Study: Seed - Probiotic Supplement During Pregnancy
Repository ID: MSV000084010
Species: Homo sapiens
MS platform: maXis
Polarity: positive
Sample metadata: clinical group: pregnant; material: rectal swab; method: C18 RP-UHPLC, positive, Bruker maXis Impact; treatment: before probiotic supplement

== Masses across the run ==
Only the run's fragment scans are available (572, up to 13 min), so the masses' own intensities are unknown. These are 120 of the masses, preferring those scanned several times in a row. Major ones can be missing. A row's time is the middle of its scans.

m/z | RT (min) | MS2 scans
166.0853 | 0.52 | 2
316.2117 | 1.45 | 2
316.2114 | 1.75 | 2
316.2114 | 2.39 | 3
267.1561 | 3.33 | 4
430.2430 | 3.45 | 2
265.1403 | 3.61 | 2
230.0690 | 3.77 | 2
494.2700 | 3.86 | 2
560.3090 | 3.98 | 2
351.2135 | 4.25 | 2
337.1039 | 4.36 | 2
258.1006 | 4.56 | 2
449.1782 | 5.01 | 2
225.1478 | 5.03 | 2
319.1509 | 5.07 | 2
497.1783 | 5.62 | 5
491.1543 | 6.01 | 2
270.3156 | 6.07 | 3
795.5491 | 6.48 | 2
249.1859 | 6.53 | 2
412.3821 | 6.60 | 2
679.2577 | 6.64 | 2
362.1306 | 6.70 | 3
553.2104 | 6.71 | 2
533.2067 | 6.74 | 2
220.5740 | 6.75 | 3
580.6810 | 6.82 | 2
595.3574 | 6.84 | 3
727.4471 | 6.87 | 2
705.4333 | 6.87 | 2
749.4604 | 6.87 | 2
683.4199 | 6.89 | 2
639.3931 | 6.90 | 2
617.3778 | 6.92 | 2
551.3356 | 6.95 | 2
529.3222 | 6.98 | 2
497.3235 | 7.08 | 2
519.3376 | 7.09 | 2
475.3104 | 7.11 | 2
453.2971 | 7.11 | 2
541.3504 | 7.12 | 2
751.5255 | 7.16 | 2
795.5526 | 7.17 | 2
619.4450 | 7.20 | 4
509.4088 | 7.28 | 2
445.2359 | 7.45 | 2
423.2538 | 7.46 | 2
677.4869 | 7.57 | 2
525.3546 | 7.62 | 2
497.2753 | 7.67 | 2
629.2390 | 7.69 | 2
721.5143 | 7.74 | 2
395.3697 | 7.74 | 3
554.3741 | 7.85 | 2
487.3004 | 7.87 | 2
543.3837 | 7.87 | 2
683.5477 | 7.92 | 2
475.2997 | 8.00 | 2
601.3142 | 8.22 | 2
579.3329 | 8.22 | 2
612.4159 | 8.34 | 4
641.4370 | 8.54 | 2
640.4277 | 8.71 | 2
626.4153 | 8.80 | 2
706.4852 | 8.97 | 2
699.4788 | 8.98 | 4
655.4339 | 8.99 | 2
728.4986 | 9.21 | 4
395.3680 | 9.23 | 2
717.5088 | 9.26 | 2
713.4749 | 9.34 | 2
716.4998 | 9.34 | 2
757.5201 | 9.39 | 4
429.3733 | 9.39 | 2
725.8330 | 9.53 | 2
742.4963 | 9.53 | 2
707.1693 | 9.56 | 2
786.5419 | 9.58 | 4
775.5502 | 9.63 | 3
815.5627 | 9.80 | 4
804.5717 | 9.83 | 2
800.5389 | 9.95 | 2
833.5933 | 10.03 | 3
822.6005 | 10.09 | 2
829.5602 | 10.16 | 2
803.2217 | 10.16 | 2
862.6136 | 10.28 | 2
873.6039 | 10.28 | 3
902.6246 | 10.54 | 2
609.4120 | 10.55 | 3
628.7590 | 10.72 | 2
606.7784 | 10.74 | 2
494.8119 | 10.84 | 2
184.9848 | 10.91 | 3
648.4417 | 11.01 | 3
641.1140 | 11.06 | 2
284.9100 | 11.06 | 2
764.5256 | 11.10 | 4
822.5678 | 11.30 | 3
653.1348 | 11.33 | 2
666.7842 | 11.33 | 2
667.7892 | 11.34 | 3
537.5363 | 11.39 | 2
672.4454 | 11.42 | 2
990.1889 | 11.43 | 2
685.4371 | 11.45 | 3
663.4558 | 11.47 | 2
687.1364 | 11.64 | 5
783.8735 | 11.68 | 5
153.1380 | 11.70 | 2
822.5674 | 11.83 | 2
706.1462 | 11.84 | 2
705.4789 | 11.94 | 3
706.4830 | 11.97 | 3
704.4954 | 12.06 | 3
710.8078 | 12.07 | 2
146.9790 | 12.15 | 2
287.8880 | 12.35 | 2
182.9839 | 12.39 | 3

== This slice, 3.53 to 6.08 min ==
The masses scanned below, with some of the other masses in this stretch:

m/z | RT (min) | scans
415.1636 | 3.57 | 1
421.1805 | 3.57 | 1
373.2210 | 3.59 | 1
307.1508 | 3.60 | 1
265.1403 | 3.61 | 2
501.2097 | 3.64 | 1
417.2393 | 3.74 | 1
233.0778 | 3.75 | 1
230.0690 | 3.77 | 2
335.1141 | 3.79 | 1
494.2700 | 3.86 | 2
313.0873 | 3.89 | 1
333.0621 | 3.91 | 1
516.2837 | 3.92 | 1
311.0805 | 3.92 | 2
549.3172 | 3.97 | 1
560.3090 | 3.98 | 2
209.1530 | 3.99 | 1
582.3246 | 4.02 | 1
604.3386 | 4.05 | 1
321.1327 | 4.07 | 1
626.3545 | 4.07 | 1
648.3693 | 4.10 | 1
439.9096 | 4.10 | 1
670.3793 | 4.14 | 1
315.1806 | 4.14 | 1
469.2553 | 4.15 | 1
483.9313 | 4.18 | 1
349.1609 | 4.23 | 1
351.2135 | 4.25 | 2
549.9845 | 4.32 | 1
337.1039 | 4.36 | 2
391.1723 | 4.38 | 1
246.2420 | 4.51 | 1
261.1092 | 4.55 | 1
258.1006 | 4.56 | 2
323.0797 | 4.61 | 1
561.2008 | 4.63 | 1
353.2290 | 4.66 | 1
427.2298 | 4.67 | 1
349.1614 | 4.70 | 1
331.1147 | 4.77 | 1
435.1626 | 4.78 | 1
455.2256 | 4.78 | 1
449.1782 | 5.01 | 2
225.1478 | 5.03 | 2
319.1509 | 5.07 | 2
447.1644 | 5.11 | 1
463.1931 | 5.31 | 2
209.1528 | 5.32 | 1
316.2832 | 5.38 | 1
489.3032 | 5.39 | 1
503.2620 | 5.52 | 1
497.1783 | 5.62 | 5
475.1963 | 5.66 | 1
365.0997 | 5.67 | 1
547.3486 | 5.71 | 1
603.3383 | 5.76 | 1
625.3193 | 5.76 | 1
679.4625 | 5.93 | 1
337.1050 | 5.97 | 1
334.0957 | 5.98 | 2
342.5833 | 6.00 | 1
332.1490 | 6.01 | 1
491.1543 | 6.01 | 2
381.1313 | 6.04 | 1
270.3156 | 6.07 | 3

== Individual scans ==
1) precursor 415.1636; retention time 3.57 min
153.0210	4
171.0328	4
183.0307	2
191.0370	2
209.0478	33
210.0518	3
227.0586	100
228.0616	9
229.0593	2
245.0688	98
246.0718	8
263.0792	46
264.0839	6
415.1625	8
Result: Probably not a sample metabolite as such: calcium adduct ion, CaC18H31O8+. This scan alone may not settle the call. (p = 0.66)

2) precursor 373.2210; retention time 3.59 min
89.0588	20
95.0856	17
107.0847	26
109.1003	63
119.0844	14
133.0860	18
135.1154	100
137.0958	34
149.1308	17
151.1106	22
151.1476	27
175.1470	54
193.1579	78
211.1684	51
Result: Likely formula C19H32O7 ([M+H]+, ion C19H33O7+). (p = 0.89). Likely class: Fatty Acyls. This scan alone may not settle the call.
Candidates for C19H32O7 [M+H]+, with the chance of each: 0.11 CC1=CC(=O)CC(C)(C)C1CCC(C)OC1OC(CO)C(O)C(O)C1O; 0.89 something else
Peak assignments: 89.0588 C4H9O2+; 95.0856 C7H11+; 107.0847 C8H11+; 109.1003 C8H13+; 119.0844 C9H11+; 133.0860 C6H13O3+; 135.1154 C10H15+; 137.0958 C9H13O+; 151.1106 C10H15O+; 151.1476 C11H19+; 175.1470 C13H19+ (C6H14O7 lost); 193.1579 C13H21O+ (C6H12O6 lost); 211.1684 C13H23O2+ (C6H10O5 lost)

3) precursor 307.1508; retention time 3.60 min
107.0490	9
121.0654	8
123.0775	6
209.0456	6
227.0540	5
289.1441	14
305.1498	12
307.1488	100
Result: Ion formula probably C15H24NaO5+. (p = 0.51).
Peak assignments: 107.0490 C7H7O+; 121.0654 C8H9O+ (C7H15NaO4 lost); 123.0775 C6H12NaO+ (C9H12O4 lost); 289.1441 C15H22NaO4+ (H2O lost); 307.1488 C15H24NaO5+ precursor

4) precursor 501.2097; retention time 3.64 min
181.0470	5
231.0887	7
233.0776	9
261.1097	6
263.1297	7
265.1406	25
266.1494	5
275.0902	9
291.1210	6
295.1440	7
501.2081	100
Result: [M+Na]+ of C25H34O9; a weak lead is OCC1OC(OC(CCc2ccc(O)cc2)CC(O)CCc2ccc(O)cc2)C(O)C(O)C1O or something close to it. This ion alone may not settle the call. (p = 0.50).
Peak assignments: 181.0470 C7H10NaO4+; 231.0887 C10H15O6+; 233.0776 C11H14NaO4+; 263.1297 C15H19O4+; 265.1406 C13H22NaO4+; 501.2081 C25H34NaO9+ precursor

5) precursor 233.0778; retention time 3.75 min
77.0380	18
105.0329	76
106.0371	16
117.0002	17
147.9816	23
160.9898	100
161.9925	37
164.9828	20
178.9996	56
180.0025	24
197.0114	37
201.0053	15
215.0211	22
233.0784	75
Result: The ion is C11H14NaO4+. Much of the strong signal is not assigned to this ion.

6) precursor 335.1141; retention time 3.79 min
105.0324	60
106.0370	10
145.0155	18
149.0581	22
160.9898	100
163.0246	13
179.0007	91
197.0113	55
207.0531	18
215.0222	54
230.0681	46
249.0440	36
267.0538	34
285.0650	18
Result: Likely metal adduct ion. (p = 0.66)

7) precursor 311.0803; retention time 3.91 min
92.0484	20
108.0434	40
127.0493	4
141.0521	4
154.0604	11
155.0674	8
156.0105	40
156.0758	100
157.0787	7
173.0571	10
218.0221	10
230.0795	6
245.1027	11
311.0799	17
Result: Likely Sulfadimethoxine, COc1cc(NS(=O)(=O)c2ccc(N)cc2)nc(OC)n1 (C12H14N4O4S, [M+H]+). (p = 0.79). Likely class: Benzene and substituted derivatives.
Candidates for C12H14N4O4S [M+H]+, with the chance of each: 0.79 Sulfadimethoxine, COc1cc(NS(=O)(=O)c2ccc(N)cc2)nc(OC)n1; 0.09 sulphamoprine, COc1cc(OC)nc(NS(=O)(=O)c2ccc(N)cc2)n1; 0.05 Sulfadoxine, COc1ncnc(NS(=O)(=O)c2ccc(N)cc2)c1OC; 0.07 something else
Peak assignments: 92.0484 C6H6N+; 154.0604 C6H8N3O2+ (C6H7NO2S lost); 156.0758 C6H10N3O2+ (C6H5NO2S lost); 173.0571 C6H9N2O4+ (C6H6N2S lost); 245.1027 C12H13N4O2+ (H2O2S lost); 311.0799 C12H15N4O4S+ precursor

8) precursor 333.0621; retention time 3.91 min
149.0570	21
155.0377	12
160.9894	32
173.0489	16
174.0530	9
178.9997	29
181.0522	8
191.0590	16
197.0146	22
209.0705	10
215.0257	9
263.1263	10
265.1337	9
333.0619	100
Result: Appears at about the same time as scan 7, and together they fit one molecule, C12H14N4O4S, as [M+H]+ there and [M+Na]+ here. Likely Sulfadimethoxine, COc1cc(NS(=O)(=O)c2ccc(N)cc2)nc(OC)n1 (C12H14N4O4S, [M+Na]+). (p = 0.74). Likely class: Benzene and substituted derivatives. This ion alone may not settle the call.
Peak assignments: 178.9997 C4H4N4NaOS+ (C8H10O3 lost); 333.0619 C12H14N4NaO4S+ precursor

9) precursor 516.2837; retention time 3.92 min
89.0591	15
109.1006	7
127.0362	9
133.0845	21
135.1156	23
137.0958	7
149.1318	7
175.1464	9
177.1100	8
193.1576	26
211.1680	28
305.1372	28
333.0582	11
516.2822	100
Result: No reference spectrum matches. No confident formula. By mass alone: 89.0591 C4H9O2+. Commonly read as 89.0591 (polyethylene glycol unit), though other structures fit.

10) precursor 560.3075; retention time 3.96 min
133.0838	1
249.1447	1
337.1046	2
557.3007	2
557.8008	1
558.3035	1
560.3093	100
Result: The ion is C27H46NO11+. This scan alone may not settle the call.

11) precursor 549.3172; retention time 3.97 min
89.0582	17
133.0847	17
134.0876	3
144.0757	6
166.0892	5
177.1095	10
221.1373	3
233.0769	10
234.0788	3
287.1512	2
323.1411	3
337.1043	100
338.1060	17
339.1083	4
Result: Ion formula probably C23H49O14+. This scan alone may not settle the call. Much of the strong signal is not assigned to this ion.

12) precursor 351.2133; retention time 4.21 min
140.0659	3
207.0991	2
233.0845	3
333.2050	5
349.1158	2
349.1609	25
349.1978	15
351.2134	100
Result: Ion formula probably C18H32NaO5+.

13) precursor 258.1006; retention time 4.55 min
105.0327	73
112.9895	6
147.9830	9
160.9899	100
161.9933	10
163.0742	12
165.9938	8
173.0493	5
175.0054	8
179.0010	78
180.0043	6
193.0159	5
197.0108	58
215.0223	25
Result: Likely metal adduct ion. (p = 0.55)

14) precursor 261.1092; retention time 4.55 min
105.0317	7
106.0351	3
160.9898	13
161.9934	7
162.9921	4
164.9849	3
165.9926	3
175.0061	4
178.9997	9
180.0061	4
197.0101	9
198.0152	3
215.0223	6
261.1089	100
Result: Probably not a sample metabolite as such: calcium adduct ion, CaC10H23NO2S+. (p = 0.59)

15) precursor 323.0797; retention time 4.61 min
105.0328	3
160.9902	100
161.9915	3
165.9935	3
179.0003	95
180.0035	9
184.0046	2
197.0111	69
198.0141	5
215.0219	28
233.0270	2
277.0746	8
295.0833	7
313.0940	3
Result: Likely metal adduct ion. (p = 0.71)

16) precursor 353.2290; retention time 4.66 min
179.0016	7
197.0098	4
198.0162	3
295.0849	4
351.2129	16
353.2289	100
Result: Ion formula probably C18H34NaO5+. This scan alone may not settle the call.

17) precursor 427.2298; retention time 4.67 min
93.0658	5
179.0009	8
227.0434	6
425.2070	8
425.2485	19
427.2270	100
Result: Ion formula probably C20H36NaO8+. This scan alone may not settle the call.

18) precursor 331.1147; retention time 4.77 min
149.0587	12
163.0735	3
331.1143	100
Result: Ion formula probably C18H19O6+. This ion alone may not settle the call. (p = 0.58).
Peak assignments: 149.0587 C9H9O2+ (C9H10O4 lost); 331.1143 C18H19O6+ precursor

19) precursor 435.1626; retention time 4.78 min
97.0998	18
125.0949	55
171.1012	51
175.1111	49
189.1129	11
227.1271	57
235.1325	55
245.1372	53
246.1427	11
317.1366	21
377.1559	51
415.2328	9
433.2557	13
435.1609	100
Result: Ion formula probably C20H28NaO9+. This scan alone may not settle the call. (p = 0.74).
Peak assignments: 97.0998 C7H13+; 189.1129 C9H17O4+; 435.1609 C20H28NaO9+ precursor

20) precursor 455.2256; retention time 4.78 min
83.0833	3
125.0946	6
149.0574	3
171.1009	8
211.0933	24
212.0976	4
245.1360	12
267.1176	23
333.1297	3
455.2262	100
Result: Ion formula probably C21H36NaO9+.
Peak assignments: 149.0574 C7H10NaO2+; 211.0933 C9H16NaO4+; 267.1176 C12H20NaO5+ (C9H16O4 lost); 455.2262 C21H36NaO9+ precursor

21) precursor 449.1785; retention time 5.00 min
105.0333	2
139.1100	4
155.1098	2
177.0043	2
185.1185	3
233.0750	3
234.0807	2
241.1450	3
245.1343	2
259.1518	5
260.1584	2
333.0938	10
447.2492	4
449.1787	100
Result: Ion formula probably C21H30NaO9+. This scan alone may not settle the call. (p = 0.72).
Peak assignments: 105.0333 C7H5O+; 139.1100 C7H16NaO+; 177.0043 C5H5O7+; 185.1185 C10H17O3+; 241.1450 C13H21O4+; 333.0938 C15H18NaO7+ (C6H12O2 lost); 449.1787 C21H30NaO9+ precursor

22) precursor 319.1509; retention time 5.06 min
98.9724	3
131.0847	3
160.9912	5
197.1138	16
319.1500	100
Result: Ion formula probably C16H24NaO5+. (p = 0.58).
Peak assignments: 197.1138 C9H18NaO3+ (C7H6O2 lost); 319.1500 C16H24NaO5+ precursor

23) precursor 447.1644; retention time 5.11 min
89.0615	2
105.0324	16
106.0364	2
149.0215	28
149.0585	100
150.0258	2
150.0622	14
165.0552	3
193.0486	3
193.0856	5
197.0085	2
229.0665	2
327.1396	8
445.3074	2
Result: Ion formula probably C23H27O9+. (p = 0.90). Likely class: Benzene and substituted derivatives.
Candidates for C23H26O9 [M+H]+, with the chance of each: 0.13 O=C(OCCOCCOCCOCCOC(=O)c1ccccc1C(=O)O)c1ccccc1 (in silico); 0.06 O=C(OCCOCCOC(=O)c1ccccc1C(=O)OCCOCCO)c1ccccc1 (in silico); 0.81 something else
Peak assignments: 105.0324 C7H5O+; 149.0585 C9H9O2+; 193.0856 C11H13O3+

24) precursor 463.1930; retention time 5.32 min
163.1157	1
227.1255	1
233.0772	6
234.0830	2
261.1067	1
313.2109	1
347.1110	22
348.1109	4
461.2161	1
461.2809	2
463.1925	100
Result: Likely formula C22H32O9 ([M+Na]+, ion C22H32NaO9+). (p = 0.86).
Peak assignments: 233.0772 C11H14NaO4+; 313.2109 C19H30NaO2+ (C3H2O7 lost); 347.1110 C16H20NaO7+ (C6H12O2 lost); 463.1925 C22H32NaO9+ precursor

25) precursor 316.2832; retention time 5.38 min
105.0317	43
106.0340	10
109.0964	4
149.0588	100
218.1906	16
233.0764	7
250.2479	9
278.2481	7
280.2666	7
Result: Ion formula probably C18H38NO3+. This scan alone may not settle the call.

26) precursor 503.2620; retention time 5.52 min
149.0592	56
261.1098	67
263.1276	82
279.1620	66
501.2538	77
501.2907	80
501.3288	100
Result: Ion formula probably C26H40NaO8+. This scan alone may not settle the call. (p = 0.89).
Peak assignments: 279.1620 C16H23O4+

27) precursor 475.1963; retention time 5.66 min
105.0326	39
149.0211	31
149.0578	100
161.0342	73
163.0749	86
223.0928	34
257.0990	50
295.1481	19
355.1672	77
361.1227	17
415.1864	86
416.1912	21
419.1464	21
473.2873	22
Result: The ion is C25H31O9+. This ion alone may not settle the call. Much of the strong signal is not assigned to this ion.

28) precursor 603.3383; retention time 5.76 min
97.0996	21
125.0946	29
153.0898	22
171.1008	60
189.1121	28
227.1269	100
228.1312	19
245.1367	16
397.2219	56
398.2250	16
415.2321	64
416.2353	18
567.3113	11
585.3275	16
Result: Ion formula probably C30H51O12+.
Peak assignments: 97.0996 C7H13+; 125.0946 C8H13O+; 153.0898 C9H13O2+; 171.1008 C9H15O3+; 189.1121 C9H17O4+; 227.1269 C12H19O4+; 245.1367 C12H21O5+; 397.2219 C21H33O7+; 415.2321 C21H35O8+ (C9H16O4 lost); 567.3113 C30H47O10+ (2 H2O lost); 585.3275 C30H49O11+ (H2O lost)

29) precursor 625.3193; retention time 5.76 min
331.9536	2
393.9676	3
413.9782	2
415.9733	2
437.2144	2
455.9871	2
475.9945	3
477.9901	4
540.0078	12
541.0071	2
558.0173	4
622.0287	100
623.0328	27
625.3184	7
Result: Ion formula probably C30H50NaO12+. This ion alone may not settle the call. Much of the strong signal is not assigned to this ion.

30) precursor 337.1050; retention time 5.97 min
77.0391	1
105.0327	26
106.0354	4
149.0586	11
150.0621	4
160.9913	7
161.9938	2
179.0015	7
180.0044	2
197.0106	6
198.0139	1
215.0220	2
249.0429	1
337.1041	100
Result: Likely Diethylene glycol dibenzoate, O=C(OCCOCCOC(=O)c1ccccc1)c1ccccc1 (C18H18O5, [M+Na]+). (p = 0.87). Likely class: Benzene and substituted derivatives.
Candidates for C18H18O5 [M+Na]+, with the chance of each: 0.87 Diethylene glycol dibenzoate, O=C(OCCOCCOC(=O)c1ccccc1)c1ccccc1; 0.13 something else

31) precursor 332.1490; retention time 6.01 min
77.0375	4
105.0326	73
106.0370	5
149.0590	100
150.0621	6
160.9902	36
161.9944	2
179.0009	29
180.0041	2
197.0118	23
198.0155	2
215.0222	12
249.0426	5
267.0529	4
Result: Appears at about the same time as scan 30, and the two masses fit one molecule, C18H18O5, as [M+Na]+ there and [M+NH4]+ here. Likely Diethylene glycol dibenzoate, O=C(OCCOCCOC(=O)c1ccccc1)c1ccccc1 (C18H18O5, [M+NH4]+). (p = 0.85). Likely class: Benzene and substituted derivatives.
Candidates for C18H18O5 [M+NH4]+, with the chance of each: 0.85 Diethylene glycol dibenzoate, O=C(OCCOCCOC(=O)c1ccccc1)c1ccccc1; 0.15 something else
Peak assignments: 77.0375 C6H5+ phenyl; 105.0326 C7H5O+ benzoyl; 149.0590 C9H9O2+ (C9H13NO3 lost)

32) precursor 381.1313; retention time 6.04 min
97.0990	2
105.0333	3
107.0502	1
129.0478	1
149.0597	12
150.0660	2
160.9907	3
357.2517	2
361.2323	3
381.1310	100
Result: Likely Triethylene glycol dibenzoate, O=C(OCCOCCOCCOC(=O)c1ccccc1)c1ccccc1 (C20H22O6, [M+Na]+). (p = 0.86). Likely class: Benzene and substituted derivatives.
Candidates for C20H22O6 [M+Na]+, with the chance of each: 0.86 Triethylene glycol dibenzoate, O=C(OCCOCCOCCOC(=O)c1ccccc1)c1ccccc1; 0.14 something else
Peak assignments: 105.0333 C7H5O+ benzoyl; 107.0502 C7H7O+; 149.0597 C9H9O2+; 381.1310 C20H22NaO6+ precursor

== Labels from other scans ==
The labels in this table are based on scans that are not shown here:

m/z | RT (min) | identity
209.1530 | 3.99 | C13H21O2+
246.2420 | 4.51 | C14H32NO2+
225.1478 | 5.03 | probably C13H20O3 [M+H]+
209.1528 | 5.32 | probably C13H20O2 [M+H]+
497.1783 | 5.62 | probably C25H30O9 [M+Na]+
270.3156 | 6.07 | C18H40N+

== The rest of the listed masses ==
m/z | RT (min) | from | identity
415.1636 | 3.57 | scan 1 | probably a calcium adduct ion
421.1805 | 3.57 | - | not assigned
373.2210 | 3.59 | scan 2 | probably C19H32O7 [M+H]+
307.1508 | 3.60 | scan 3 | tentatively C15H24NaO5+
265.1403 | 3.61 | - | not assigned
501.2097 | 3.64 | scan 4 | tentatively OCC1OC(OC(CCc2ccc(O)cc2)CC(O)CCc2ccc(O)cc2)C(O)C(O)C1O or an isomer, C25H34O9 [M+Na]+
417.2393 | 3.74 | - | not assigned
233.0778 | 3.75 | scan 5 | probably C11H14NaO4+ (the spectrum may be mixed)
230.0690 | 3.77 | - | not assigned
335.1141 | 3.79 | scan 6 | probably a metal adduct ion
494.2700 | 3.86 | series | probably an ethoxylated polymer, in a series 44.026 Da apart in neutral mass
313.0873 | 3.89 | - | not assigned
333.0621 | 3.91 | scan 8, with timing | probably [M+Na]+ of the molecule that gives 311.0805 (likely Sulfadimethoxine), often an added standard
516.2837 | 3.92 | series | probably an ethoxylated polymer, in a series 44.026 Da apart in neutral mass
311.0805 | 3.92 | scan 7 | likely Sulfadimethoxine, C12H14N4O4S [M+H]+, often an added standard
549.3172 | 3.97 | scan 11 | tentatively C23H49O14+ (the spectrum may be mixed)
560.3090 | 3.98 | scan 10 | probably C27H46NO11+, in a PEG-type series, so probably a contaminant
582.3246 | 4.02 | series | probably an ethoxylated polymer, in a series 44.026 Da apart in neutral mass
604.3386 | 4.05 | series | probably an ethoxylated polymer, in a series 44.026 Da apart in neutral mass
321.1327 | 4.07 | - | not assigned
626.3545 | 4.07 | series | probably an ethoxylated polymer, in a series 44.026 Da apart in neutral mass
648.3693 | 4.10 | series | probably an ethoxylated polymer, in a series 44.026 Da apart in neutral mass
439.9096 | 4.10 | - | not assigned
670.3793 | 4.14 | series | probably an ethoxylated polymer, in a series 44.026 Da apart in neutral mass
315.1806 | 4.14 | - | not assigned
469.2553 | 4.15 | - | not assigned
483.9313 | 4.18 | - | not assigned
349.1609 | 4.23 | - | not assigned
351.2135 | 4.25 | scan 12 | tentatively C18H32NaO5+
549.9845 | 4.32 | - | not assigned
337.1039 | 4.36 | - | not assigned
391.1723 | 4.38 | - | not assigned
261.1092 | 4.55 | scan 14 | probably a calcium adduct ion
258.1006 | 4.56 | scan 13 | probably a metal adduct ion
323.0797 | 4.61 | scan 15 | probably a metal adduct ion
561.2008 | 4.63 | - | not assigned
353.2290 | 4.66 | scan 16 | tentatively C18H34NaO5+
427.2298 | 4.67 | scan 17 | tentatively C20H36NaO8+
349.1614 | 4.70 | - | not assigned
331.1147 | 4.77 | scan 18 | tentatively C18H19O6+
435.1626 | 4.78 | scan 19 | tentatively C20H28NaO9+
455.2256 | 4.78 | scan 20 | tentatively C21H36NaO9+
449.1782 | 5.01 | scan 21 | tentatively C21H30NaO9+
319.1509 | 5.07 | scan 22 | tentatively C16H24NaO5+
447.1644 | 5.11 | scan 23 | tentatively C23H27O9+
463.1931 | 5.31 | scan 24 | probably C22H32O9 [M+Na]+
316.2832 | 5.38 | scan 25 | tentatively C18H38NO3+
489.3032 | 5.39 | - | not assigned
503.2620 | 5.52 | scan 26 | tentatively C26H40NaO8+
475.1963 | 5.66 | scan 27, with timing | probably [M+H]+ of the molecule that gives 497.1783 (C25H30O9)
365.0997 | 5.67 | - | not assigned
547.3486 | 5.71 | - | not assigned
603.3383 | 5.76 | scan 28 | tentatively C30H51O12+
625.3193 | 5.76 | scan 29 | tentatively C30H50NaO12+ (the spectrum may be mixed)
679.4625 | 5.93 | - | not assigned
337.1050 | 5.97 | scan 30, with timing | probably [M+Na]+ of the molecule that gives 332.1490 (likely Diethylene glycol dibenzoate), usually a lab contaminant
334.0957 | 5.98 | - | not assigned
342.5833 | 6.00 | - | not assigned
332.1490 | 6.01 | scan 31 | likely Diethylene glycol dibenzoate, C18H18O5 [M+NH4]+, usually a lab contaminant
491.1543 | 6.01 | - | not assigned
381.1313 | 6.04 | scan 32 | likely Triethylene glycol dibenzoate, C20H22O6 [M+Na]+, usually a lab contaminant

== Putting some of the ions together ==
- At 3.92 min, 2 masses probably come from one molecule, likely Sulfadimethoxine (C12H14N4O4S), often an added standard: 311.0805 [M+H]+ and 333.0621 [M+Na]+.
- At 5.62 min, 2 masses probably come from one molecule, C25H30O9: 497.1783 [M+Na]+ and 475.1963 [M+H]+.
- At 6.01 min, 2 masses probably come from one molecule, likely Diethylene glycol dibenzoate (C18H18O5), usually a lab contaminant: 332.1490 [M+NH4]+ and 337.1050 [M+Na]+.